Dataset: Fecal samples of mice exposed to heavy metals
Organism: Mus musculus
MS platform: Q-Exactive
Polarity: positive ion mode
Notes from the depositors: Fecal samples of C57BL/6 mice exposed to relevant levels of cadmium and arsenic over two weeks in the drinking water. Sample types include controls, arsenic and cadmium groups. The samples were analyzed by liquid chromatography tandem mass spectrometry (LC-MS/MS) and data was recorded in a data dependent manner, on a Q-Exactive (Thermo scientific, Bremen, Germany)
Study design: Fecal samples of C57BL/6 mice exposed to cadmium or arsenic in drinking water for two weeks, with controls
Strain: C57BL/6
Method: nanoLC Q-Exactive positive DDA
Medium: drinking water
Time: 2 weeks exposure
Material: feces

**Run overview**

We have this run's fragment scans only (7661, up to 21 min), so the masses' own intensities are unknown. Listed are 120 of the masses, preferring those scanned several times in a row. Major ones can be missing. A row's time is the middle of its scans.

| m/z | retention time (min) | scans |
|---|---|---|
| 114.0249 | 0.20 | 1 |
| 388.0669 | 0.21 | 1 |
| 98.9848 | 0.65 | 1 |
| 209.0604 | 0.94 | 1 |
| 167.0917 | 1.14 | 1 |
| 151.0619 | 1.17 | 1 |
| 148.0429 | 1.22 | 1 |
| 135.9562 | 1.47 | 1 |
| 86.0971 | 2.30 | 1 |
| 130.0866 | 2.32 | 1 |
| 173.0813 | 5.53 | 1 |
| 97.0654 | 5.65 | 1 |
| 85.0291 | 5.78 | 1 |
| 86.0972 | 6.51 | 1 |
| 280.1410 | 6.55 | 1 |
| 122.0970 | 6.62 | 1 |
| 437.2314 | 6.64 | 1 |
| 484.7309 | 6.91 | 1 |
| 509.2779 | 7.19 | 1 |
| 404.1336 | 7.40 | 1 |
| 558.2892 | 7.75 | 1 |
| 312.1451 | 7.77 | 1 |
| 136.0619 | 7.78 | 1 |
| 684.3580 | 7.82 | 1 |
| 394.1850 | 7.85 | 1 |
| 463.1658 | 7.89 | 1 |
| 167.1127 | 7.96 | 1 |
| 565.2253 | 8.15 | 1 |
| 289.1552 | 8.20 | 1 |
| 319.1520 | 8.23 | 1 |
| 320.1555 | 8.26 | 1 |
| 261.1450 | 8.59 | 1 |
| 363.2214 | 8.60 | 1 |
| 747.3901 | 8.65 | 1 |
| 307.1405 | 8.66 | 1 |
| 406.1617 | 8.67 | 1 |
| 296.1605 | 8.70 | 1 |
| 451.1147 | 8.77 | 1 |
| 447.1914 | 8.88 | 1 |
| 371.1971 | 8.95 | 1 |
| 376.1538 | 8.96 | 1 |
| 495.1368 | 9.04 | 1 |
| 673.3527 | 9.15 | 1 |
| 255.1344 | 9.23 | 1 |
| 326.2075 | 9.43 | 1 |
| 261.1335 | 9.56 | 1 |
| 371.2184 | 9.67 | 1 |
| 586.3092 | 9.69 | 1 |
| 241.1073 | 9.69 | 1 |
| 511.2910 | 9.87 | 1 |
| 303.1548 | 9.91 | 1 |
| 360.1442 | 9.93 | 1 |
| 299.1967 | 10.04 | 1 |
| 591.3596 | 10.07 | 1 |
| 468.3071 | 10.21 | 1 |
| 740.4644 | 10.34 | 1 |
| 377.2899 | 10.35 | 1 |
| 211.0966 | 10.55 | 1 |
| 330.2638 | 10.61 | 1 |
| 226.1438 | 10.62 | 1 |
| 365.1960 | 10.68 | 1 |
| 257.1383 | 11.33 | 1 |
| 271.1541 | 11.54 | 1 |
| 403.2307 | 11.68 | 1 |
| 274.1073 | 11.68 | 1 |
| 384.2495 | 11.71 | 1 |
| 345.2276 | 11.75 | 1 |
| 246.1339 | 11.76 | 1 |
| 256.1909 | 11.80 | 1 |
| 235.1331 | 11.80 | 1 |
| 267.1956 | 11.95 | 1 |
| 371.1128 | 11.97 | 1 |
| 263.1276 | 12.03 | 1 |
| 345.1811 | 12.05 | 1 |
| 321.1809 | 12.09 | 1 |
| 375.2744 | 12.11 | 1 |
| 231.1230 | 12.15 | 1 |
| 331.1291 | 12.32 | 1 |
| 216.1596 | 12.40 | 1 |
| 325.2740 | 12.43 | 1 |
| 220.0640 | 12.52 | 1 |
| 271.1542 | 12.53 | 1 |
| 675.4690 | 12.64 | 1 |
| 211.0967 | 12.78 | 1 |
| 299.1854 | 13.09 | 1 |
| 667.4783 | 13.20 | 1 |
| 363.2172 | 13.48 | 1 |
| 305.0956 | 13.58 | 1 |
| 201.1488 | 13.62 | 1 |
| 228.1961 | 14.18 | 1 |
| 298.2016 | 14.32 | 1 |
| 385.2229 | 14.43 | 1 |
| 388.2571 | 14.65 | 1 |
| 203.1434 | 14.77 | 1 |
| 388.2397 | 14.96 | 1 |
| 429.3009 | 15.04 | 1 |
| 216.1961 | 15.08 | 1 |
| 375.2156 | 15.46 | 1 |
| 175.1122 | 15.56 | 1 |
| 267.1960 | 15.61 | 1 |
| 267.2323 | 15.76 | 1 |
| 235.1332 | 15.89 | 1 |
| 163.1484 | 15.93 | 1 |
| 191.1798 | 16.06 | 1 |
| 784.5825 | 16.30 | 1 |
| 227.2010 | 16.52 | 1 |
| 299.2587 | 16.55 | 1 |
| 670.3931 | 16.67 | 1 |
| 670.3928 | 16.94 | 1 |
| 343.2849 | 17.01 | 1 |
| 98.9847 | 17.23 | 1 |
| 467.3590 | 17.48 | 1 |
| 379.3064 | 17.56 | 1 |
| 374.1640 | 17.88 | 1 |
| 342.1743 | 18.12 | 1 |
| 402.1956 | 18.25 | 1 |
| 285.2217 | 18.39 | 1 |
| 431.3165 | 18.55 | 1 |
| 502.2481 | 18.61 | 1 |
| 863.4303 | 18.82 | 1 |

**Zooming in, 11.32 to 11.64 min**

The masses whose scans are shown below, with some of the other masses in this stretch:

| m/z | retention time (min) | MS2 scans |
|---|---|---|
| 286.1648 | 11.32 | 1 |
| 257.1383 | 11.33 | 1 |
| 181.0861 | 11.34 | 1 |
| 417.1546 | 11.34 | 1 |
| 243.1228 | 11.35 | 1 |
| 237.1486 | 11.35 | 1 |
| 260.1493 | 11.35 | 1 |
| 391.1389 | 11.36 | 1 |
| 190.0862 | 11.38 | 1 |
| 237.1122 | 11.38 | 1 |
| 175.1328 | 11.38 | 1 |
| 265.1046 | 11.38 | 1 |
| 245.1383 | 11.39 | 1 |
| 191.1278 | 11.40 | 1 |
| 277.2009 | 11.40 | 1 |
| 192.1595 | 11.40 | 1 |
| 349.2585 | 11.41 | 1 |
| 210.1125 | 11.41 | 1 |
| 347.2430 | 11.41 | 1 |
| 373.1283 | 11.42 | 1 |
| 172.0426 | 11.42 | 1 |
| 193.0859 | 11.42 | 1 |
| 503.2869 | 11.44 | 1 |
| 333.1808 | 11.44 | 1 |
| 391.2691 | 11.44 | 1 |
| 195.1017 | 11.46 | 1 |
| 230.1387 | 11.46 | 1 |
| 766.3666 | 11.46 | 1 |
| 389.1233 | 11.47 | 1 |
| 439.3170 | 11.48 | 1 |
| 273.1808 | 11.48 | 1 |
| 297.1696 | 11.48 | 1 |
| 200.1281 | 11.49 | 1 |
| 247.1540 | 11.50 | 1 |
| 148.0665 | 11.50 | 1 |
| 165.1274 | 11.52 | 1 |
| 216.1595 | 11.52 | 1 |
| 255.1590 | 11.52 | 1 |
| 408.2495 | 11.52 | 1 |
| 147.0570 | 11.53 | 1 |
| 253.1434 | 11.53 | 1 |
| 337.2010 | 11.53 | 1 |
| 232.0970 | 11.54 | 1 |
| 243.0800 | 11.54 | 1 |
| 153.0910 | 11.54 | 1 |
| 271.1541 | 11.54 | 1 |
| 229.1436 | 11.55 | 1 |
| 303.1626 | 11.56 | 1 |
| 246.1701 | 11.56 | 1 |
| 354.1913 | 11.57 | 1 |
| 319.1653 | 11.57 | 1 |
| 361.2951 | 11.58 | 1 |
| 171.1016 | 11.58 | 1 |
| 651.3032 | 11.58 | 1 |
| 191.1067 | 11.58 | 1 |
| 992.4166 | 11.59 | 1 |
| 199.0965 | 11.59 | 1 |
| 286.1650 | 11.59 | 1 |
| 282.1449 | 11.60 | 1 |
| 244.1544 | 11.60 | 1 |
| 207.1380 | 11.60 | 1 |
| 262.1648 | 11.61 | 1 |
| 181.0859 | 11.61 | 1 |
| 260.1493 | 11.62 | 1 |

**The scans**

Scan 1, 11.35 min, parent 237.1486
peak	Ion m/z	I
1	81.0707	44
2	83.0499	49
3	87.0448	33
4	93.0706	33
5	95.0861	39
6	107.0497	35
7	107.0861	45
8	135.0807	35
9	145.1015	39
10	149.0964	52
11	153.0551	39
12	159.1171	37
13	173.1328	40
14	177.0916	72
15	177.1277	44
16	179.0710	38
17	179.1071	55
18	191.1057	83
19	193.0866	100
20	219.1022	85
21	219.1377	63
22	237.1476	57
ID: Precursor loses H2O to 219.1377, C2H4O2 to 177.1277, CH2O2 + H2O to 173.1328. Low-mass fragments fit 173.1328 C13H17+, 145.1015 C11H13+, 107.0861 C8H11+, 83.0499 C5H7O+, 81.0707 C6H9+.

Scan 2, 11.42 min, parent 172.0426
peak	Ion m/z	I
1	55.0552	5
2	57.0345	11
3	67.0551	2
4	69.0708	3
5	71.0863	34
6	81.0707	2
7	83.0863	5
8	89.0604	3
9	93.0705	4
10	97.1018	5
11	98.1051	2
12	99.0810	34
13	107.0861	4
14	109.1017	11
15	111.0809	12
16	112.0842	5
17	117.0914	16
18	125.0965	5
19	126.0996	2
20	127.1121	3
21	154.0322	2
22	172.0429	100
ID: Low-mass fragments fit 93.0705 C7H9+, 69.0708 C5H9+, 67.0551 C5H7+, 57.0345 C3H5O+, 55.0552 C4H7+.

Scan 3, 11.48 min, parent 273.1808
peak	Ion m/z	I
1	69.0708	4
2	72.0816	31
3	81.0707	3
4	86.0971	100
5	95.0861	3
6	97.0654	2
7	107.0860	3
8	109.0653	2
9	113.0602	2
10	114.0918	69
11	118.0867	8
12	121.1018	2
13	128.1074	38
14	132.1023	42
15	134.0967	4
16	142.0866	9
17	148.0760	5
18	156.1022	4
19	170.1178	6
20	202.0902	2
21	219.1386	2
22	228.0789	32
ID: Ion C13H25N2O4+, likely [M+H]+ of C13H24N2O4; structure open. (p = 0.79) Class: Carboxylic acids and derivatives. A better scan would help confirm this.

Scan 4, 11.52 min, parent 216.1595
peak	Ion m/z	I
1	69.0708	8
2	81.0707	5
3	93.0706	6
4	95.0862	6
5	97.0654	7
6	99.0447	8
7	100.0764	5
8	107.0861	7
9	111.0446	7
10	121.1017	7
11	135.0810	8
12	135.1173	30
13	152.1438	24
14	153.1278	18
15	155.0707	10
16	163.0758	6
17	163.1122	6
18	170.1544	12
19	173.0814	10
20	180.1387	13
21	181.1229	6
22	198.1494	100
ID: Ion C11H22NO3+, likely [M+H]+ of C11H21NO3; structure open. (p = 0.97).
Candidates for C11H21NO3 [M+H]+, with the chance of each:
- 0.19 11-amino-11-oxoundecanoic acid, NC(=O)CCCCCCCCCC(=O)O (in silico)
- 0.03 11-amino-2-oxoundecanoic acid, NCCCCCCCCCC(=O)C(=O)O
- 0.78 other

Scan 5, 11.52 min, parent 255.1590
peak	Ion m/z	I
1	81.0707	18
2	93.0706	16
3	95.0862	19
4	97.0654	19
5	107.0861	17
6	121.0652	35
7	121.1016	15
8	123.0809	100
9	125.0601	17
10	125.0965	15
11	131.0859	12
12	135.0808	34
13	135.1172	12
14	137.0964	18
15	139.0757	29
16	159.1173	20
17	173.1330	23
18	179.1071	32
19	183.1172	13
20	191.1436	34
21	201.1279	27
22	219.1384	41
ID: Ion C14H23O4+, likely [M+H]+ of C14H22O4; structure open. (p = 0.95)

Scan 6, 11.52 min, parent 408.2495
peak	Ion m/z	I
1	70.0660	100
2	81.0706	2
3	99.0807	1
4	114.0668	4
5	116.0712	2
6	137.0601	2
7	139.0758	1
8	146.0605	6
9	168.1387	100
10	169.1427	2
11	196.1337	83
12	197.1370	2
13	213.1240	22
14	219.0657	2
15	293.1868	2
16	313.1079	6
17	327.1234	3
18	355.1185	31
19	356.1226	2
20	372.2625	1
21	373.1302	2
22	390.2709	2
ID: Assigned product ions: 196.1337 C11H18NO2+, 168.1387 C10H18NO+, 70.0660 C4H8N+. Ion C21H34N3O5+, likely [M+H]+ of C21H33N3O5; structure open. (p = 0.98).
Candidates for C21H33N3O5 [M+H]+, with the chance of each:
- 0.20 CC(C)CCC(=O)N1CCCC1C(=O)N1CCCC1C(=O)N1CCCC1C(=O)O (in silico)
- 0.80 other

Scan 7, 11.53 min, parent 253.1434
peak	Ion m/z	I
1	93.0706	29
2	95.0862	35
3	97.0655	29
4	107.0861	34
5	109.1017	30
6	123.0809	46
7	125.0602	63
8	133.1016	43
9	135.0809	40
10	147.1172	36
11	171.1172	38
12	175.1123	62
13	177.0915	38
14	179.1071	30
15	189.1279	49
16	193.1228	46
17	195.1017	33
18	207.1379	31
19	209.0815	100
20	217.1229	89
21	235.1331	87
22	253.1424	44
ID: The ion is C14H21O4+. (p = 0.99)

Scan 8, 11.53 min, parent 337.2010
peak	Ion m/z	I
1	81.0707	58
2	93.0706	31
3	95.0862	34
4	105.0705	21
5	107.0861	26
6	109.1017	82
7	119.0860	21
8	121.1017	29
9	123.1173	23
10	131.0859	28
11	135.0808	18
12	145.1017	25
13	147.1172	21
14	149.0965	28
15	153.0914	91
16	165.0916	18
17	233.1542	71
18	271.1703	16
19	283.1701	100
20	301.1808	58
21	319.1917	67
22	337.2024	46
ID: The ion is C19H29O5+. (p = 0.98)

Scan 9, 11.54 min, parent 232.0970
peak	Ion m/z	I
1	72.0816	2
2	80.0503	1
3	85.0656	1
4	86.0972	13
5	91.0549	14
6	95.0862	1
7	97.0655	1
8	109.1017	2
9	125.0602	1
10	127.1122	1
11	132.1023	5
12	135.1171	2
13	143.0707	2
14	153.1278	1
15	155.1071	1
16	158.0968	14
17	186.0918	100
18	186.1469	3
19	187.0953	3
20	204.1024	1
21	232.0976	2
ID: The ion is C13H14NO3+. (p = 0.99)

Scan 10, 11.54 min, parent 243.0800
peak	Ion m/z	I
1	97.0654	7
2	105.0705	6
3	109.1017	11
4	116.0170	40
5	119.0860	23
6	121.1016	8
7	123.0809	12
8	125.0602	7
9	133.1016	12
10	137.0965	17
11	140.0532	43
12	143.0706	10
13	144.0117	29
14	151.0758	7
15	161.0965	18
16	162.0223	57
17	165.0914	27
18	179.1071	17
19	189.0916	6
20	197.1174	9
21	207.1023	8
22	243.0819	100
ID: Level 4: C10H14N2O3S | [M+H]+.

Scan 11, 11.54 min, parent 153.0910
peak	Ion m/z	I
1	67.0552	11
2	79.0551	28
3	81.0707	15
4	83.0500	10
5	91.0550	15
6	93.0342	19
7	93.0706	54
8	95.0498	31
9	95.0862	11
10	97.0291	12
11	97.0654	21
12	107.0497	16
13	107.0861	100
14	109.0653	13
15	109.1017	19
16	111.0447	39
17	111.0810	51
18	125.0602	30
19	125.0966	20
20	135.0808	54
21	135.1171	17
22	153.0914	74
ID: Assigned product ions: 135.0808 C9H11O+, 107.0861 C8H11+. The ion is C9H13O2+. (p = 1.00)

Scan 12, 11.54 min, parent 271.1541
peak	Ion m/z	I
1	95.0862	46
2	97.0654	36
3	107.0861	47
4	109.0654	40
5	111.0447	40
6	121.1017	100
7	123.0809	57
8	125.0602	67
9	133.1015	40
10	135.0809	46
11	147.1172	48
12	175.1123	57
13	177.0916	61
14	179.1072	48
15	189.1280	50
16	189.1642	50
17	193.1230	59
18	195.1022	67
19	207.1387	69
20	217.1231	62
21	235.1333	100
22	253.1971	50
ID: Assigned ions: 235.1333 C14H19O3+, 121.1017 C9H13+. The ion is C14H23O5+. (p = 0.99)

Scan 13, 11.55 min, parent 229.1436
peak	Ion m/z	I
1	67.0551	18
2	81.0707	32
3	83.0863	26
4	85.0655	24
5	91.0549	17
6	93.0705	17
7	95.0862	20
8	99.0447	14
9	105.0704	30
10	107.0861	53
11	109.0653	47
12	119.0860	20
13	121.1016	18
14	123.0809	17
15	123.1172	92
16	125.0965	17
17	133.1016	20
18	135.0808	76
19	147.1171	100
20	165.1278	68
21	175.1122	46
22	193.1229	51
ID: C12H20O4, [M+H]+: FA 12:2;O2 or an isomer (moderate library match). Class: fatty acid.

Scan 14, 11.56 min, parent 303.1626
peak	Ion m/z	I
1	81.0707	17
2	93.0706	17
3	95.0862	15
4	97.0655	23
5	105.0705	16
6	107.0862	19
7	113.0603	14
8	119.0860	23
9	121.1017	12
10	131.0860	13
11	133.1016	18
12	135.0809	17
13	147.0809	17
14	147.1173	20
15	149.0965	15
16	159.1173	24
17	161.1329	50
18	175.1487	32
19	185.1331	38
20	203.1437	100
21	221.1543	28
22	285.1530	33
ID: Precursor loses H2O to 285.1530. Low-mass fragments fit 161.1329 C12H17+, 159.1173 C12H15+, 147.1173 C11H15+, 119.0860 C9H11+, 97.0655 C6H9O+. Tentative formulas, best first: C15H27O4S+ 0.85; C18H24ClN2+ 0.15. Top candidate: [M+H]+ of C15H26O4S.

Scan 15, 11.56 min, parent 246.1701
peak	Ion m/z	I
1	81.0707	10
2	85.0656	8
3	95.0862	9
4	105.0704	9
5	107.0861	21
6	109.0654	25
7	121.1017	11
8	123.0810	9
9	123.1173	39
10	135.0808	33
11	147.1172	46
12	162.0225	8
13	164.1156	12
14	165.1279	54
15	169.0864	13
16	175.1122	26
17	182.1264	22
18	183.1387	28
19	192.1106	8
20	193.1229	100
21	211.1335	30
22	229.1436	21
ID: Assigned product ions: 211.1335 C12H19O3+, 193.1229 C12H17O2+, 165.1279 C11H17O+, 147.1172 C11H15+, 135.0808 C9H11O+, 123.1173 C9H15+. The ion is C12H24NO4+. (p = 1.00)

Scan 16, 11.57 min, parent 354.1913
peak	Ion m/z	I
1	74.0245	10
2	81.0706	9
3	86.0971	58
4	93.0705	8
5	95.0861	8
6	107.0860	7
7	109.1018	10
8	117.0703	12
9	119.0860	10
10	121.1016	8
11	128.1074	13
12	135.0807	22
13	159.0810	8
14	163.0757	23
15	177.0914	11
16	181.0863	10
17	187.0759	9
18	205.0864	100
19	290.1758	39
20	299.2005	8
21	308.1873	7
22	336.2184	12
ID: Peaks explained: 290.1758 C17H24NO3+, 205.0864 C12H13O3+, 86.0971 C5H12N+. Ion C18H28NO6+, likely [M+H]+ of C18H27NO6; structure open. (p = 0.91). Class: Carboxylic acids and derivatives.
Candidates for C18H27NO6 [M+H]+, with the chance of each:
- 0.47 CCC(C)C(NC(=O)CC1CCC(=O)C1CC=CCC(=O)O)C(=O)O
- 0.53 other

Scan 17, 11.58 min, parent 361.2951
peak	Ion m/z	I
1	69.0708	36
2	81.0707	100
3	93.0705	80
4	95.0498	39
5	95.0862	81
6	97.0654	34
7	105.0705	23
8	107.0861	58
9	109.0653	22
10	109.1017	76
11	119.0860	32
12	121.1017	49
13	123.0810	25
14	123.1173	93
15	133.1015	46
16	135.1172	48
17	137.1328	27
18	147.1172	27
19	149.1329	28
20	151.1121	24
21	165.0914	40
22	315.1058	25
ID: Peaks explained: 123.1173 C9H15+, 95.0862 C7H11+, 93.0705 C7H9+, 81.0707 C6H9+. Ion C20H41O5+, likely [M+H]+ of C20H40O5; structure open. (p = 0.75)

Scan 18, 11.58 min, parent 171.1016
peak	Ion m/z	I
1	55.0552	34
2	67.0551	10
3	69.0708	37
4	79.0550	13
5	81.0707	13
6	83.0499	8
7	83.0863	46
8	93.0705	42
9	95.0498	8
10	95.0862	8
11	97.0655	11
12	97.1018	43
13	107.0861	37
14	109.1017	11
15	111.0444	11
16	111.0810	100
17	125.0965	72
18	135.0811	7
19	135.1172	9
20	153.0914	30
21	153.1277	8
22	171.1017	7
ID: Fragment formulas: 125.0965 C8H13O+, 111.0810 C7H11O+, 83.0863 C6H11+. The ion is C9H15O3+. (p = 1.00)

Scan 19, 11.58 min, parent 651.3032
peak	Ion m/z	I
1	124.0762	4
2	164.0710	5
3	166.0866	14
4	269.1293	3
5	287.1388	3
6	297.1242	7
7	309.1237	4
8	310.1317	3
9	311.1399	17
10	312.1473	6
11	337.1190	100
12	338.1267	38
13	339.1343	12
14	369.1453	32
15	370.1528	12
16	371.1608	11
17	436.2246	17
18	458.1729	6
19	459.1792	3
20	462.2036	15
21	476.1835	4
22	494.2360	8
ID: Tentative composition C34H43N4O9+. (p = 0.54)

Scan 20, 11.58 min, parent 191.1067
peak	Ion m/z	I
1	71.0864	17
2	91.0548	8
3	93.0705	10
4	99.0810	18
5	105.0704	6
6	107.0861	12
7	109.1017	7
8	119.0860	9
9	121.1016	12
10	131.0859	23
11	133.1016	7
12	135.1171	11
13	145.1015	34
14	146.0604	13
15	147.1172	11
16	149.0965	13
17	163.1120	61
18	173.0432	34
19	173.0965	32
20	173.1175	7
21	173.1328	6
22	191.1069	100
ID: The ion is C12H15O2+. (p = 0.99)

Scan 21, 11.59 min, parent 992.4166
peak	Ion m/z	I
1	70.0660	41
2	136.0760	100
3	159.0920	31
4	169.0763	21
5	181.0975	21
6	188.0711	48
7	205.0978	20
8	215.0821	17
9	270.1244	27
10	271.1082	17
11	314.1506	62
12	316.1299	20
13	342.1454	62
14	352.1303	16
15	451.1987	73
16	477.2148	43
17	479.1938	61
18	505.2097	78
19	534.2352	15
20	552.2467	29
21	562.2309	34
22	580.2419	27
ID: Level 3: C50H57N9O13 | [M+H]+ | Legumenin or isomer | CC(C)C1NC(=O)C2NC(=O)C(Cc3ccc(O)cc3)NC(=O)C3CCCN3C(=O)C3CC(Oc4ccc(cc4)CC(NC1=O)C(=O)NC(C(C)O)C(=O)NC(C(=O)O)Cc1cn2c2ccccc12)C(=O)N3

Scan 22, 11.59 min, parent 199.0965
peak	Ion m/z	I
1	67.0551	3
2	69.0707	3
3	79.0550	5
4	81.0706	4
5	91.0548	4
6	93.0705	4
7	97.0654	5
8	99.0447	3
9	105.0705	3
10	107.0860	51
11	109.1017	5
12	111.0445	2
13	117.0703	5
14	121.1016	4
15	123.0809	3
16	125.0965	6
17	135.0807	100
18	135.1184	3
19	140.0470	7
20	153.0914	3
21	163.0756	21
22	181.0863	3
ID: Assigned ions: 163.0756 C10H11O2+, 135.0807 C9H11O+, 125.0965 C8H13O+, 107.0860 C8H11+, 97.0654 C6H9O+, 79.0550 C6H7+. Ion C10H15O4+, likely [M+H]+ of C10H14O4; structure open. (p = 0.89)

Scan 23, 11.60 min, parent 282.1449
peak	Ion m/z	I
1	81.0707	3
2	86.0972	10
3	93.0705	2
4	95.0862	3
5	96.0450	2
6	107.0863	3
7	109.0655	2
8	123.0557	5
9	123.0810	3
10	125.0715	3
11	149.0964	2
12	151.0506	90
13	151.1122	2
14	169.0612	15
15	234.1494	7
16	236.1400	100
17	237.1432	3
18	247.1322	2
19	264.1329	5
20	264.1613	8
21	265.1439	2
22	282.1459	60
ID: Fragment formulas: 236.1400 C12H18N3O2+, 169.0612 C7H9N2O3+, 151.0506 C7H7N2O2+. Ion C13H20N3O4+, likely [M+H]+ of C13H19N3O4; structure open. (p = 0.96). Class: Carboxylic acids and derivatives.
Candidates for C13H19N3O4 [M+H]+, with the chance of each:
- 0.12 CCC(C)C(NC(=O)c1cc(N)cc(N)c1O)C(=O)O (in silico)
- 0.88 other

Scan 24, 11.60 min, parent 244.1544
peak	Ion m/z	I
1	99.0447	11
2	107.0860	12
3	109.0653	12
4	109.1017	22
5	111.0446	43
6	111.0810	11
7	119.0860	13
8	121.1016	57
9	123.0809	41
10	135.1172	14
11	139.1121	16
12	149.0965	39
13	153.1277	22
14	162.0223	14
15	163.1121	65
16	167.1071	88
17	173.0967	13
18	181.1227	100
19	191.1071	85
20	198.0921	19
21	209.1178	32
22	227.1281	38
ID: Assigned product ions: 191.1071 C12H15O2+, 181.1227 C11H17O2+, 167.1071 C10H15O2+. The ion is C12H22NO4+. (p = 1.00)

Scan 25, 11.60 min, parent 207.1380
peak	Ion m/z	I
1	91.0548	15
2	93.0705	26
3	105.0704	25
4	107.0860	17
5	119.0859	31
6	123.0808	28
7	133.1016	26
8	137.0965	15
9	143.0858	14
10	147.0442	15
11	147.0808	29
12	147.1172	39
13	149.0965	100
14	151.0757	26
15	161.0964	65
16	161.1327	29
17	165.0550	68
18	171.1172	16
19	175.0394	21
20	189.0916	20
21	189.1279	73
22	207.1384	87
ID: Peaks explained: 189.1279 C13H17O+, 161.0964 C11H13O+, 149.0965 C10H13O+, 147.1172 C11H15+, 147.0808 C10H11O+, 119.0859 C9H11+. The ion is C13H19O2+. (p = 1.00)

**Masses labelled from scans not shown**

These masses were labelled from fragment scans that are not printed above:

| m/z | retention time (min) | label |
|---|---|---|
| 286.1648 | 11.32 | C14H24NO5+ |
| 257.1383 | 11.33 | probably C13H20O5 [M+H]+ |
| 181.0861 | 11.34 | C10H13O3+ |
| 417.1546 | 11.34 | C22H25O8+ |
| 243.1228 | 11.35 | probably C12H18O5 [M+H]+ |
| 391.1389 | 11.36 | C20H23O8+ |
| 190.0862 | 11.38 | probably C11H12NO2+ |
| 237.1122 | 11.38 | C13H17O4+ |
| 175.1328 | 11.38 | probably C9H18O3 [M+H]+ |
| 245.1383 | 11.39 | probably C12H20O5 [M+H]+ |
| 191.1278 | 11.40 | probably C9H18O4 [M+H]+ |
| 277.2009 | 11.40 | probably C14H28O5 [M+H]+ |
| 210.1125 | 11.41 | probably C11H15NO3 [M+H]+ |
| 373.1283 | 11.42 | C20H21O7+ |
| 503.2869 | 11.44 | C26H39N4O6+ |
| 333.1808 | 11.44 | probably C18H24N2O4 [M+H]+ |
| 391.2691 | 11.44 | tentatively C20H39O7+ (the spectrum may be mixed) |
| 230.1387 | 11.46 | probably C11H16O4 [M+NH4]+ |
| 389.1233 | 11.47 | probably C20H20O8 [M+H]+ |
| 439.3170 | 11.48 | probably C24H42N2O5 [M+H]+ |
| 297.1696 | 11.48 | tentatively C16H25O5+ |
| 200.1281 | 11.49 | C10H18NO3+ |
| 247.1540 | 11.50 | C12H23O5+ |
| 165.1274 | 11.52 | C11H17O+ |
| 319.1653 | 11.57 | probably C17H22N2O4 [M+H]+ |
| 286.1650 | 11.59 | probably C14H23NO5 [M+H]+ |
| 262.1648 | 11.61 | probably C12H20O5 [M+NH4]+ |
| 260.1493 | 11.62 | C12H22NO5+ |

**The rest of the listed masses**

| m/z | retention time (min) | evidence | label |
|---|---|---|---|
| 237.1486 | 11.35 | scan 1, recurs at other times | unassigned (perhaps background, or a peak's tail) |
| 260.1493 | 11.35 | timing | probably [M+NH4]+ of the molecule that gives 243.1228 (C12H18O5) |
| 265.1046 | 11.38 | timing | probably [M+Na]+ of the molecule that gives 243.1228 (C12H18O5) |
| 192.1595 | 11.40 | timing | probably [M+NH4]+ of the molecule that gives 175.1328 (C9H18O3) |
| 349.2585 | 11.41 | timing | probably [2M+H]+ of the molecule that gives 175.1328 (C9H18O3) |
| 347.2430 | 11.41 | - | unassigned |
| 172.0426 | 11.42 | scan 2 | unassigned |
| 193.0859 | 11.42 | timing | probably [M+H-NH3]+ of the molecule that gives 210.1125 (C11H15NO3) |
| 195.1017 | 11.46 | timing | probably [M+H-H2O]+ of the molecule that gives 230.1387 (C11H16O4) |
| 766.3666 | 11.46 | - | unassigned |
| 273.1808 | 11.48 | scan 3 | probably C13H24N2O4 [M+H]+ |
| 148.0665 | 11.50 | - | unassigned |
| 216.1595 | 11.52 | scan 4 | probably C11H21NO3 [M+H]+ |
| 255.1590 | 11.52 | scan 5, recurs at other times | probably C14H22O4 [M+H]+ (perhaps background, or a peak's tail) |
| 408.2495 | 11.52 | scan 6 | probably C21H33N3O5 [M+H]+ |
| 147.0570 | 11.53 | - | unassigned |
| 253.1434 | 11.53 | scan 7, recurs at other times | C14H21O4+ (perhaps background, or a peak's tail) |
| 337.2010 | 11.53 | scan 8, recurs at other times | C19H29O5+ (perhaps background, or a peak's tail) |
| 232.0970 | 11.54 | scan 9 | C13H14NO3+ |
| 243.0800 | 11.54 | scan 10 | probably C10H14N2O3S [M+H]+ |
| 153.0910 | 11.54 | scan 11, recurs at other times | C9H13O2+ (perhaps background, or a peak's tail) |
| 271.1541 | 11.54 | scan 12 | C14H23O5+ |
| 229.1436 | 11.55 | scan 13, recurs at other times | tentatively FA 12:2;O2 or an isomer, C12H20O4 [M+H]+ (perhaps background, or a peak's tail) |
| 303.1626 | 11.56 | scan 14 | unassigned |
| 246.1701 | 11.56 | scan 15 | C12H24NO4+ |
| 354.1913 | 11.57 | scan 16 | probably C18H27NO6 [M+H]+ |
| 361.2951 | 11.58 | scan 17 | probably C20H40O5 [M+H]+ |
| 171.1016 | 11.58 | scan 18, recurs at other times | C9H15O3+ (perhaps background, or a peak's tail) |
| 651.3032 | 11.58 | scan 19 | tentatively C34H43N4O9+ |
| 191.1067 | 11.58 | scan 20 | C12H15O2+ |
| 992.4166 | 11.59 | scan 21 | tentatively Legumenin or an isomer, C50H57N9O13 [M+H]+ |
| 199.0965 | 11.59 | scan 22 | probably C10H14O4 [M+H]+ |
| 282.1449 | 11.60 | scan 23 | probably C13H19N3O4 [M+H]+ |
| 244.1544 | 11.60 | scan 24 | C12H22NO4+ |
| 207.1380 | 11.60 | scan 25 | C13H19O2+ |
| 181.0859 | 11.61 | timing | probably [M+H-H2O]+ of the molecule that gives 199.0965 (C10H14O4) |

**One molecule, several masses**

- At 11.35 min, 3 masses probably come from one molecule, C12H18O5: 243.1228 [M+H]+, 265.1046 [M+Na]+ and 260.1493 [M+NH4]+.
- At 11.38 min, 3 masses probably come from one molecule, C9H18O3: 175.1328 [M+H]+, 192.1595 [M+NH4]+ and 349.2585 [2M+H]+.
- At 11.41 min, 2 masses probably come from one molecule, C11H15NO3: 210.1125 [M+H]+ and 193.0859 [M+H-NH3]+.
- At 11.46 min, 2 masses probably come from one molecule, C11H16O4: 230.1387 [M+NH4]+ and 195.1017 [M+H-H2O]+.
- At 11.59 min, 2 masses probably come from one molecule, C10H14O4: 199.0965 [M+H]+ and 181.0859 [M+H-H2O]+.